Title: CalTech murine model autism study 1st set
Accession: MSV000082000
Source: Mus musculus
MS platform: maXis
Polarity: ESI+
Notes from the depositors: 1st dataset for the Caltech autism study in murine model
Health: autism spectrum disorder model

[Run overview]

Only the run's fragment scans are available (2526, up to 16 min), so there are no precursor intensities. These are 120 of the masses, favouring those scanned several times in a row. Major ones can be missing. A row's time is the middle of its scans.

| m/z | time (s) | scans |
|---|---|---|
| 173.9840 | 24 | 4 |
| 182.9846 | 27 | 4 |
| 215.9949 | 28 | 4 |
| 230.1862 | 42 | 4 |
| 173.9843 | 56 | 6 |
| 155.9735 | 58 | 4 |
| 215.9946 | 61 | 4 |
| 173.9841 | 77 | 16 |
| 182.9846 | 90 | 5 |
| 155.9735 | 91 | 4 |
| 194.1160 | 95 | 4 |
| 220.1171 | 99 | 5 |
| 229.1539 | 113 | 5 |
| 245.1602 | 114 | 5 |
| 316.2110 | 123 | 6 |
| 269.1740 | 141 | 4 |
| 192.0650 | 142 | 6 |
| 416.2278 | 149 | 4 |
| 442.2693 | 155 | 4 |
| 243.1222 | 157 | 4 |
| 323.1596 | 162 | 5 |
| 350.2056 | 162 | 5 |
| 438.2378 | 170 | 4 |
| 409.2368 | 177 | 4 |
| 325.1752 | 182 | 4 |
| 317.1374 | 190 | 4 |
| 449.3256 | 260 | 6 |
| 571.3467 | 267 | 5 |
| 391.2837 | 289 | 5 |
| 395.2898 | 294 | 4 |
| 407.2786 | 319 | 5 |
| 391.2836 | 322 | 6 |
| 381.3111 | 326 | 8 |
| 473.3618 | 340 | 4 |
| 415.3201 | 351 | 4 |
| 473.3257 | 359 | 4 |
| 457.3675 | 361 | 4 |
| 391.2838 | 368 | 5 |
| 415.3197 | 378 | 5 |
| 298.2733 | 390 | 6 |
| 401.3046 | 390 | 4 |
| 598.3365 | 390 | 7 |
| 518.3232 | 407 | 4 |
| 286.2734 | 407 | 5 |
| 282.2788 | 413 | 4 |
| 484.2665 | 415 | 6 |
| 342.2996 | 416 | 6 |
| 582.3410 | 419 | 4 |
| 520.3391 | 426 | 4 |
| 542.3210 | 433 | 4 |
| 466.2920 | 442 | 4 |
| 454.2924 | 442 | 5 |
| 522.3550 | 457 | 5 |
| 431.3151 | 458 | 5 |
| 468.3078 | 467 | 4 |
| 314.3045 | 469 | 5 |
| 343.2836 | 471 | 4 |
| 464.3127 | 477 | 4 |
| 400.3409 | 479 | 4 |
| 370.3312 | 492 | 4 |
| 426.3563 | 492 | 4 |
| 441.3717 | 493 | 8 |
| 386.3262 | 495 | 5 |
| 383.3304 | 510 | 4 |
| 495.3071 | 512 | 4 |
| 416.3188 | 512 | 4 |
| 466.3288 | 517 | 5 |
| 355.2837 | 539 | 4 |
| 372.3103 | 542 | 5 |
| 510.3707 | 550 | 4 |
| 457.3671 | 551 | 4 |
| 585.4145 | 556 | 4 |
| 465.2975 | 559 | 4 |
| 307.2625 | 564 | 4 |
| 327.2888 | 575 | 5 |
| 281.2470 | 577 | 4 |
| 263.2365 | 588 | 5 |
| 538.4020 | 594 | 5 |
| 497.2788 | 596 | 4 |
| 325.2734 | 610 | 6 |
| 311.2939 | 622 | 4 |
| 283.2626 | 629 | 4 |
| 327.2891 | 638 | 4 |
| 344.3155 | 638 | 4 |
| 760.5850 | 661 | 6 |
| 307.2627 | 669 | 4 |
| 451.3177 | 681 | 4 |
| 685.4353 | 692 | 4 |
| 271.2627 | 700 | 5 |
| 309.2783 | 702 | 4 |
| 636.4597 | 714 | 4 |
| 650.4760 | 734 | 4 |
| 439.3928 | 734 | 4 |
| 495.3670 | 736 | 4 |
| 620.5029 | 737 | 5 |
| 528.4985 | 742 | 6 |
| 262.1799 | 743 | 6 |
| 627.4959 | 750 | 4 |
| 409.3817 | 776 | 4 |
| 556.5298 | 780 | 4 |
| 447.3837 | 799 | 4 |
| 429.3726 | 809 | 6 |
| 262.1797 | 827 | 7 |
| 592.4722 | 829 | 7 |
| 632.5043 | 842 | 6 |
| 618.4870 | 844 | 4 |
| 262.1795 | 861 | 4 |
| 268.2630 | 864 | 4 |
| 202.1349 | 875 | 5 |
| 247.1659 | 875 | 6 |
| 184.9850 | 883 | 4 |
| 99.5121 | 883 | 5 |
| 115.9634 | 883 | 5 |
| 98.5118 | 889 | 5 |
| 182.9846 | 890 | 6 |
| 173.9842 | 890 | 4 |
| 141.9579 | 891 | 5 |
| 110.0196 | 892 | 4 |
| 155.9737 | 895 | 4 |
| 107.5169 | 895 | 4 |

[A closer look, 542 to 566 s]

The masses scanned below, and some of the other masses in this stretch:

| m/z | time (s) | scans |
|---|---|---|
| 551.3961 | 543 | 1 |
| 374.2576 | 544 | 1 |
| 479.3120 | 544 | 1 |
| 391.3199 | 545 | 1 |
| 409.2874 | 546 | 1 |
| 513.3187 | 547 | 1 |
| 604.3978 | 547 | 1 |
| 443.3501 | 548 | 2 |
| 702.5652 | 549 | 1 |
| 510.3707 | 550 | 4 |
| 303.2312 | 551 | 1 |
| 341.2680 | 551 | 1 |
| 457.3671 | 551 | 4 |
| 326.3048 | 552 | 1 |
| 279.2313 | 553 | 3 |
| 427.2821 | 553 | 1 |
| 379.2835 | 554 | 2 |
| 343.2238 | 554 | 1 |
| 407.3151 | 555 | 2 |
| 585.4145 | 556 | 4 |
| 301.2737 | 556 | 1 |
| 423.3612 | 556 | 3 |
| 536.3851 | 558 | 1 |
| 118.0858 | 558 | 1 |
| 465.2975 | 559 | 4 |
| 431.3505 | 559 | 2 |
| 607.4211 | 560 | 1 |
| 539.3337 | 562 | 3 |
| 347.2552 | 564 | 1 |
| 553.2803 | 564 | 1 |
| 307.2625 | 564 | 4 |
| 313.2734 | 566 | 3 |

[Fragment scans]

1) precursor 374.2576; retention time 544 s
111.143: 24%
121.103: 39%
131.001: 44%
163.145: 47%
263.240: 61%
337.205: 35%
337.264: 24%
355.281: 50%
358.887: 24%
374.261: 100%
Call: No formula scored well. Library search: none.

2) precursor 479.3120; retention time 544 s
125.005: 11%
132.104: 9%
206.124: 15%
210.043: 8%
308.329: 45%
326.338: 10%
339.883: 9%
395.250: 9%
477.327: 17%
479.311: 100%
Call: Ion formula probably C26H43N2O6+. This scan alone may not settle the call.

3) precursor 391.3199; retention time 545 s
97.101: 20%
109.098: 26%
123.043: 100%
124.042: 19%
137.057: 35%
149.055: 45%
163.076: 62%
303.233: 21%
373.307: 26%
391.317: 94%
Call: Ion formula probably C25H43O3+.

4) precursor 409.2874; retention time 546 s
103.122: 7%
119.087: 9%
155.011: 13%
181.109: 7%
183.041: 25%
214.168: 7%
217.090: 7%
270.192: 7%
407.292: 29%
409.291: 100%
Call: By mass alone: 103.122 C5H15N2+. No formula scored well. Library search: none.

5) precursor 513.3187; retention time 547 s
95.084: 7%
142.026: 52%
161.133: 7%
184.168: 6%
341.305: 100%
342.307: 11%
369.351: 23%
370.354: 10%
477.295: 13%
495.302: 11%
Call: A weak lead: LPG 18:0, C24H49O9P, [M+H]+. This scan alone may not settle the call. Estimated probability 0.70.
Annotated peaks: 142.026 = C6H6O4+• | 341.305 = C21H41O3+ loss of C3H9O6P | 477.295 = C24H46O7P+ loss of 2 H2O

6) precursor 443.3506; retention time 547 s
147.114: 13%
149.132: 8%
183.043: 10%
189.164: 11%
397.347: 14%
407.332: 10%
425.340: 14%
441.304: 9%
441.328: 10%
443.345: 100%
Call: Mass differences fit H2O to 425.340. By mass alone: 149.132 C11H17+. No formula scored well. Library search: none.

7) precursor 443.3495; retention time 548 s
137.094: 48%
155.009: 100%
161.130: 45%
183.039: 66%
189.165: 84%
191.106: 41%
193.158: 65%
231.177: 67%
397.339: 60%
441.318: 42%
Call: Composition C29H47O3+; not identified further. This scan alone may not settle the call.

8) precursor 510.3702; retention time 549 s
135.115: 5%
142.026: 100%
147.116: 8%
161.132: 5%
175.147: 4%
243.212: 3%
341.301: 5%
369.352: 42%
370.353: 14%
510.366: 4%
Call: C29H52NO4P, [M+H]+: CC(C)CCCC(C)C1CCC2C3CC=C4CC(OP(=O)(O)OCCN)CCC4(C)C3CCC12C or an isomer (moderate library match).
Annotated peaks: 142.026 = C2H9NO4P+ | 147.116 = C11H15+ | 161.132 = C12H17+ | 175.147 = C13H19+ | 369.352 = C27H45+ loss of C2H8NO4P | 510.366 = C29H53NO4P+ (precursor)

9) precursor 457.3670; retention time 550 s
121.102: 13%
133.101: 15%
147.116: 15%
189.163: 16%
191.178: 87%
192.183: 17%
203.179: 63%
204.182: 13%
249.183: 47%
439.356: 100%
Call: [M+H]+ of C30H48O3; a weak lead is Oleanolic acid, CC1(C)CCC2(C(=O)O)CCC3(C)C(=CCC4C5(C)CCC(O)C(C)(C)C5CCC43C)C2C1 or something close to it. Estimated probability 0.65. Class: Prenol lipids.
Chance of each structure for C30H48O3 [M+H]+: Oleanolic acid, CC1(C)CCC2(C(=O)O)CCC3(C)C(=CCC4C5(C)CCC(O)C(C)(C)C5CCC43C)C2C1, p=0.20 | Ursolic acid, CC1CCC2(C(=O)O)CCC3(C)C(=CCC4C5(C)CCC(O)C(C)(C)C5CCC43C)C2C1C, p=0.12 | Katonic acid, CC1(C(=O)O)CCC2(C)CCC3(C)C(=CCC4C5(C)CCC(O)C(C)(C)C5CCC43C)C2C1, p=0.07 | Ursolic acid (Malol), CC1CC(C(=O)O)C2CCC3(C)C(=CCC4C5(C)CCC(O)C(C)(C)C5CCC43C)C2C1C, p=0.05 | Oleanolic Acid (Caryophyllin), CC1(C)CC(C(=O)O)C2CCC3(C)C(=CCC4C5(C)CCC(O)C(C)(C)C5CCC43C)C2C1, p=0.05 | something else, p=0.51
Annotated peaks: 133.101 = C10H13+ | 147.116 = C11H15+ | 189.163 = C14H21+ | 191.178 = C14H23+ | 203.179 = C15H23+ | 249.183 = C16H25O2+ | 439.356 = C30H47O2+ loss of H2O

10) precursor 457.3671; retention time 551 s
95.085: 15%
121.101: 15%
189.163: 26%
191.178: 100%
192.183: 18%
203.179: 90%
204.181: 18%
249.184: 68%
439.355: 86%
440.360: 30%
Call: Composition C30H49O3+; not identified further. Estimated probability 1.00. Class: Prenol lipids.
Annotated peaks: 95.085 = C7H11+ | 121.101 = C9H13+ | 189.163 = C14H21+ | 203.179 = C15H23+ | 249.184 = C16H25O2+ | 439.355 = C30H47O2+ loss of H2O

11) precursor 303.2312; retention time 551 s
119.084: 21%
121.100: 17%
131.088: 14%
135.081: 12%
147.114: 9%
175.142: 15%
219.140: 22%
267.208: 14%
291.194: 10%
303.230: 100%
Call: Composition C20H31O2+; not identified further.

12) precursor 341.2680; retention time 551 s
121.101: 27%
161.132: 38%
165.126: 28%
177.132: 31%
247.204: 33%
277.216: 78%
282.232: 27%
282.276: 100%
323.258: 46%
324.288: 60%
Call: Ion formula probably C20H37O4+. Some main peaks are unassigned, so the spectrum may be mixed.

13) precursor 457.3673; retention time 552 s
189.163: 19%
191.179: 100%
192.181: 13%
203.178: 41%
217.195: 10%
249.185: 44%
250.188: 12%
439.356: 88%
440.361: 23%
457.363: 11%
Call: [M+H]+ of C30H48O3; a weak lead is Oleanolic acid, CC1(C)CCC2(C(=O)O)CCC3(C)C(=CCC4C5(C)CCC(O)C(C)(C)C5CCC43C)C2C1 or something close to it. Estimated probability 0.66.
Chance of each structure for C30H48O3 [M+H]+: Oleanolic acid, CC1(C)CCC2(C(=O)O)CCC3(C)C(=CCC4C5(C)CCC(O)C(C)(C)C5CCC43C)C2C1, p=0.20 | Ursolic acid, CC1CCC2(C(=O)O)CCC3(C)C(=CCC4C5(C)CCC(O)C(C)(C)C5CCC43C)C2C1C, p=0.12 | Katonic acid, CC1(C(=O)O)CCC2(C)CCC3(C)C(=CCC4C5(C)CCC(O)C(C)(C)C5CCC43C)C2C1, p=0.07 | Ursolic acid (Malol), CC1CC(C(=O)O)C2CCC3(C)C(=CCC4C5(C)CCC(O)C(C)(C)C5CCC43C)C2C1C, p=0.05 | Oleanolic Acid (Caryophyllin), CC1(C)CC(C(=O)O)C2CCC3(C)C(=CCC4C5(C)CCC(O)C(C)(C)C5CCC43C)C2C1, p=0.05 | something else, p=0.51
Annotated peaks: 189.163 = C14H21+ | 191.179 = C14H23+ | 203.178 = C15H23+ | 217.195 = C16H25+ | 249.185 = C16H25O2+ | 439.356 = C30H47O2+ loss of H2O | 457.363 = C30H49O3+ (precursor)

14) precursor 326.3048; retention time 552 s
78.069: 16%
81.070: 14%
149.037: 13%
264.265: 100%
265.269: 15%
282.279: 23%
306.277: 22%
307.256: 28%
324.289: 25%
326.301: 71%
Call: By mass alone: 81.070 C6H9+. No formula scored well. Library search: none.

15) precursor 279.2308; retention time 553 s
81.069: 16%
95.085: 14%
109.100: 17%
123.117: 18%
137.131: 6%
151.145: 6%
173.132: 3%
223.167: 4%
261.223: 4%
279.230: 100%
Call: Composition C18H31O2+; not identified further. Estimated probability 0.98. Class: Fatty Acyls. This scan alone may not settle the call.
Annotated peaks: 81.069 = C6H9+ loss of C12H22O2 | 95.085 = C7H11+ loss of C11H20O2 | 109.100 = C8H13+ loss of C10H18O2 | 123.117 = C9H15+ loss of C9H16O2 | 137.131 = C10H17+ loss of C8H14O2 | 279.230 = C18H31O2+ (precursor)

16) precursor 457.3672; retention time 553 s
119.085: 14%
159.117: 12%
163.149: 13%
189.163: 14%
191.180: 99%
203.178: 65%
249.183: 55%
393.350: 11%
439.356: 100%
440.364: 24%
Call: [M+H]+ of C30H48O3; a weak lead is Oleanolic acid, CC1(C)CCC2(C(=O)O)CCC3(C)C(=CCC4C5(C)CCC(O)C(C)(C)C5CCC43C)C2C1 or something close to it. Estimated probability 0.66. Class: Prenol lipids.
Chance of each structure for C30H48O3 [M+H]+: Oleanolic acid, CC1(C)CCC2(C(=O)O)CCC3(C)C(=CCC4C5(C)CCC(O)C(C)(C)C5CCC43C)C2C1, p=0.20 | Ursolic acid, CC1CCC2(C(=O)O)CCC3(C)C(=CCC4C5(C)CCC(O)C(C)(C)C5CCC43C)C2C1C, p=0.12 | Katonic acid, CC1(C(=O)O)CCC2(C)CCC3(C)C(=CCC4C5(C)CCC(O)C(C)(C)C5CCC43C)C2C1, p=0.07 | Ursolic acid (Malol), CC1CC(C(=O)O)C2CCC3(C)C(=CCC4C5(C)CCC(O)C(C)(C)C5CCC43C)C2C1C, p=0.05 | Oleanolic Acid (Caryophyllin), CC1(C)CC(C(=O)O)C2CCC3(C)C(=CCC4C5(C)CCC(O)C(C)(C)C5CCC43C)C2C1, p=0.05 | something else, p=0.51
Annotated peaks: 119.085 = C9H11+ | 159.117 = C12H15+ | 163.149 = C12H19+ | 189.163 = C14H21+ | 203.178 = C15H23+ | 249.183 = C16H25O2+ | 393.350 = C29H45+ loss of CH2O2 + H2O | 439.356 = C30H47O2+ loss of H2O | 440.364 = C30H48O2+•

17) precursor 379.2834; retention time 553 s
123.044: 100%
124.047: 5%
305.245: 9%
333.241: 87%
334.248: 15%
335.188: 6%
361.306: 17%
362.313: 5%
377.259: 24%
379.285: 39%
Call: Composition C23H39O4+; not identified further. This scan alone may not settle the call. Estimated probability 0.91.
Annotated peaks: 123.044 = C7H7O2+ | 333.241 = C21H33O3+ loss of C2H6O | 379.285 = C23H39O4+ (precursor)

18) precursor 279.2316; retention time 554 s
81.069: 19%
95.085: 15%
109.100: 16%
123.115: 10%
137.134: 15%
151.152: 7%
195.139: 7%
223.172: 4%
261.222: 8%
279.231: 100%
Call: Composition C18H31O2+; not identified further. This scan alone may not settle the call.

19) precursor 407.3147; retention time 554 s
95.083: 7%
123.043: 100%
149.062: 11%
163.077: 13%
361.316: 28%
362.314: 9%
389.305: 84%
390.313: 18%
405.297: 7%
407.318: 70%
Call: Mass differences fit H2O to 389.305. No formula scored well. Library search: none.

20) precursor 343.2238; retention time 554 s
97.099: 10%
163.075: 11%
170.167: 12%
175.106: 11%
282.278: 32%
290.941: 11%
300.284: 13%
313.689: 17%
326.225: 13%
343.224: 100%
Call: Composition C20H32NaO3+; not identified further. Another ion of the same compound would help confirm this.

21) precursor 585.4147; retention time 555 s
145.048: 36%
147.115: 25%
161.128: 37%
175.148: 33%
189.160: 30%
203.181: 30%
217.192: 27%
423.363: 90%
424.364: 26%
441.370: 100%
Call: Ion formula probably C36H57O6+. This scan alone may not settle the call. Estimated probability 0.86.
Chance of each structure for C36H58O7 [M+H-H2O]+: CC(C)=CCCC(C)(OC1OC(CO)C(O)C(O)C1O)C1CCC2(C)C1C(=O)CC1C3(C)CC=CC(C)(C)C3CCC12C, p=0.11 | something else, p=0.89
Annotated peaks: 145.048 = C6H9O4+ | 175.148 = C13H19+ | 423.363 = C30H47O+ loss of C6H10O5 | 441.370 = C30H49O2+ loss of C6H8O4

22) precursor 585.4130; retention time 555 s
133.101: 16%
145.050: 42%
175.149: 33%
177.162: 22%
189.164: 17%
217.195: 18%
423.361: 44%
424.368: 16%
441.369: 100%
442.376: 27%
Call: Ion formula probably C36H57O6+. Estimated probability 0.86.
Annotated peaks: 133.101 = C10H13+ | 145.050 = C6H9O4+ | 175.149 = C13H19+ | 189.164 = C14H21+ | 217.195 = C16H25+ | 423.361 = C30H47O+ loss of C6H10O5 | 424.368 = C30H48O+•

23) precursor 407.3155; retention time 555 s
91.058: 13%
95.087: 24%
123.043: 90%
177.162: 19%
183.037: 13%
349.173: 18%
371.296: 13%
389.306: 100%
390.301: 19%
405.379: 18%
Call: Composition C25H43O4+; not identified further.

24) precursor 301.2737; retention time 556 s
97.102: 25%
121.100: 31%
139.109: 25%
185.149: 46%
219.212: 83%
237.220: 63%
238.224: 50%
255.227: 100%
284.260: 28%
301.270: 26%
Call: Ion formula probably C18H37O3+. Some main peaks are unassigned, so the spectrum may be mixed.

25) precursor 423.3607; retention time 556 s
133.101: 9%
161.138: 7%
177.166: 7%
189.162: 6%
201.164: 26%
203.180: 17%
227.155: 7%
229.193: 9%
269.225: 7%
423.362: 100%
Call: Ion formula probably C30H47O+.

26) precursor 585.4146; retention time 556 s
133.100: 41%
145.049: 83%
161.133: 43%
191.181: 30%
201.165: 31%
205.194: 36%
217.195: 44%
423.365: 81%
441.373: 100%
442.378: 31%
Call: Ion formula probably C36H57O6+. Estimated probability 0.86.
Annotated peaks: 133.100 = C10H13+ | 145.049 = C6H9O4+ | 161.133 = C12H17+ | 205.194 = C15H25+ | 217.195 = C16H25+ | 441.373 = C30H49O2+ loss of C6H8O4

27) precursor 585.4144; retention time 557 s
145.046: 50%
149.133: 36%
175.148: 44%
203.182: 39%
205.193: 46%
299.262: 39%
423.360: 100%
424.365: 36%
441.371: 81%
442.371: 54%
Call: Ion formula probably C36H57O6+. Some main peaks are unassigned, so the spectrum may be mixed.

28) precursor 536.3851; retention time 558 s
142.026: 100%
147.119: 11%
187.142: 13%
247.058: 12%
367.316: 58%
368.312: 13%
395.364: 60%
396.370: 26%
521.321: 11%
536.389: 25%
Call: Ion formula probably C31H55NO4P+. This scan alone may not settle the call.

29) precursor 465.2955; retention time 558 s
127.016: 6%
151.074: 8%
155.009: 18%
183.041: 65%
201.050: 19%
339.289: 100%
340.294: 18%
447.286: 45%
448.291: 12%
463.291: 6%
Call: C23H46O7P+; most likely C23H45O7P as [M+H]+. No structure assigned. Estimated probability 0.94.
Chance of each structure for C23H45O7P [M+H]+: CCCCCCCCC=CCCCCCCCC(=O)OCC(O)COP(=O)(O)OCC, p=0.48 | CCCCCCCCC=CCCCCCCCC(=O)OCC(O)COP(=O)(OC)OC, p=0.19 | something else, p=0.33
Annotated peaks: 127.016 = C2H8O4P+ | 151.074 = C9H11O2+ | 183.041 = C5H12O5P+ | 339.289 = C21H39O3+ loss of C2H7O4P | 447.286 = C23H44O6P+ loss of H2O

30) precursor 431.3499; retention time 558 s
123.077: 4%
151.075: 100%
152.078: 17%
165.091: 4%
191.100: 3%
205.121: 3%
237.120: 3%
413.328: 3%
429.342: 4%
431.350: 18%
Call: Composition C28H47O3+; not identified further. This scan alone may not settle the call. Estimated probability 0.90.
Annotated peaks: 151.075 = C9H11O2+ | 165.091 = C10H13O2+ | 431.350 = C28H47O3+ (precursor)

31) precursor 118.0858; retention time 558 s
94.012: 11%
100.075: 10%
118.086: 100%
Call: Composition C5H12NO2+; not identified further.

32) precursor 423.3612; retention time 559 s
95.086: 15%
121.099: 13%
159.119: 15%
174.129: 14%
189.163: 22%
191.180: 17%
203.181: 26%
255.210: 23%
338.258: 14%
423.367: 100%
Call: By mass alone: 95.086 C7H11+. No formula scored well. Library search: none.

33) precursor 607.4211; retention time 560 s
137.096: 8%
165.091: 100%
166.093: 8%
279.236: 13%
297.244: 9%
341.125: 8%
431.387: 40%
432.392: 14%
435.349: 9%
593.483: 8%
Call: C35H59O8+; most likely C35H58O8 as [M+H]+. No structure assigned. Estimated probability 0.79.
Annotated peaks: 137.096 = C9H13O+ | 165.091 = C10H13O2+ | 431.387 = C29H51O2+ loss of C6H8O6

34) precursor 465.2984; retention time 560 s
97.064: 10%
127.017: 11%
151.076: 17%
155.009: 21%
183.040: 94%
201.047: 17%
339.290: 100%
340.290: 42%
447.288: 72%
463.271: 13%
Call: C23H46O7P+; most likely C23H45O7P as [M+H]+. No structure assigned. Estimated probability 0.91. Class: Glycerophospholipids. This scan alone may not settle the call.
Chance of each structure for C23H45O7P [M+H]+: CCCCCCCCC=CCCCCCCCC(=O)OCC(O)COP(=O)(O)OCC, p=0.43 | CCCCCCCCC=CCCCCCCCC(=O)OCC(O)COP(=O)(OC)OC, p=0.17 | something else, p=0.40
Annotated peaks: 97.064 = C6H9O+ | 339.290 = C21H39O3+ loss of C2H7O4P | 447.288 = C23H44O6P+ loss of H2O

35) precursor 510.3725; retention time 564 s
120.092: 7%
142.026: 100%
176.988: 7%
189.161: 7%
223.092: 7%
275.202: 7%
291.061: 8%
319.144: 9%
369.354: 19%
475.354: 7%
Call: Mass differences fit C2H8NO4P to 369.354. No formula scored well. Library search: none.

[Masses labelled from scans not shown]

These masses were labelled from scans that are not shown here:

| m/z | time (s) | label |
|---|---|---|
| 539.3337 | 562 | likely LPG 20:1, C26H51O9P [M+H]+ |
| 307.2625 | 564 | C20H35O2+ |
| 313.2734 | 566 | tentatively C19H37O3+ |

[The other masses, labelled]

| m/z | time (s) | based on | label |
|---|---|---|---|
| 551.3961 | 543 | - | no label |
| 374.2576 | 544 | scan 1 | no label |
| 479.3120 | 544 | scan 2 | tentatively C26H43N2O6+ |
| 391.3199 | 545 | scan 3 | tentatively C25H43O3+ |
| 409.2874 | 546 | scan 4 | no label |
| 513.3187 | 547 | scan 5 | tentatively LPG 18:0, C24H49O9P [M+H]+ |
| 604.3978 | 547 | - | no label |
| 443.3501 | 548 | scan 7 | probably C29H47O3+ |
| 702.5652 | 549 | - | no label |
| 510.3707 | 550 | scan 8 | tentatively CC(C)CCCC(C)C1CCC2C3CC=C4CC(OP(=O)(O)OCCN)CCC4(C)C3CCC12C or an isomer, C29H52NO4P [M+H]+ |
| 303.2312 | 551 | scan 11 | probably C20H31O2+ |
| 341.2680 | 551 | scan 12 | tentatively C20H37O4+ (the spectrum may be mixed) |
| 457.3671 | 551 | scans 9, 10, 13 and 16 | tentatively Oleanolic acid or an isomer, C30H48O3 [M+H]+ |
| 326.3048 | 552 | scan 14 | no label |
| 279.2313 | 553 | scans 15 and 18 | probably C18H31O2+ |
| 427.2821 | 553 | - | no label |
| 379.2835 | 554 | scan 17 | probably C23H39O4+ |
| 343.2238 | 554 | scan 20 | probably C20H32NaO3+ |
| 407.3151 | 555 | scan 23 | probably C25H43O4+ |
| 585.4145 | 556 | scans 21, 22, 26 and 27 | tentatively C36H57O6+ |
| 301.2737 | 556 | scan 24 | tentatively C18H37O3+ (the spectrum may be mixed) |
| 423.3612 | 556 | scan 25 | tentatively C30H47O+ |
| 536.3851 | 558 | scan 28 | tentatively C31H55NO4P+ |
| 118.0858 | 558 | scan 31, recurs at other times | probably C5H12NO2+ (perhaps background, or a peak's tail) |
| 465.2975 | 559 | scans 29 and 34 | probably C23H45O7P [M+H]+ |
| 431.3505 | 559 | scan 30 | probably C28H47O3+ |
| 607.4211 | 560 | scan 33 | probably C35H58O8 [M+H]+ |
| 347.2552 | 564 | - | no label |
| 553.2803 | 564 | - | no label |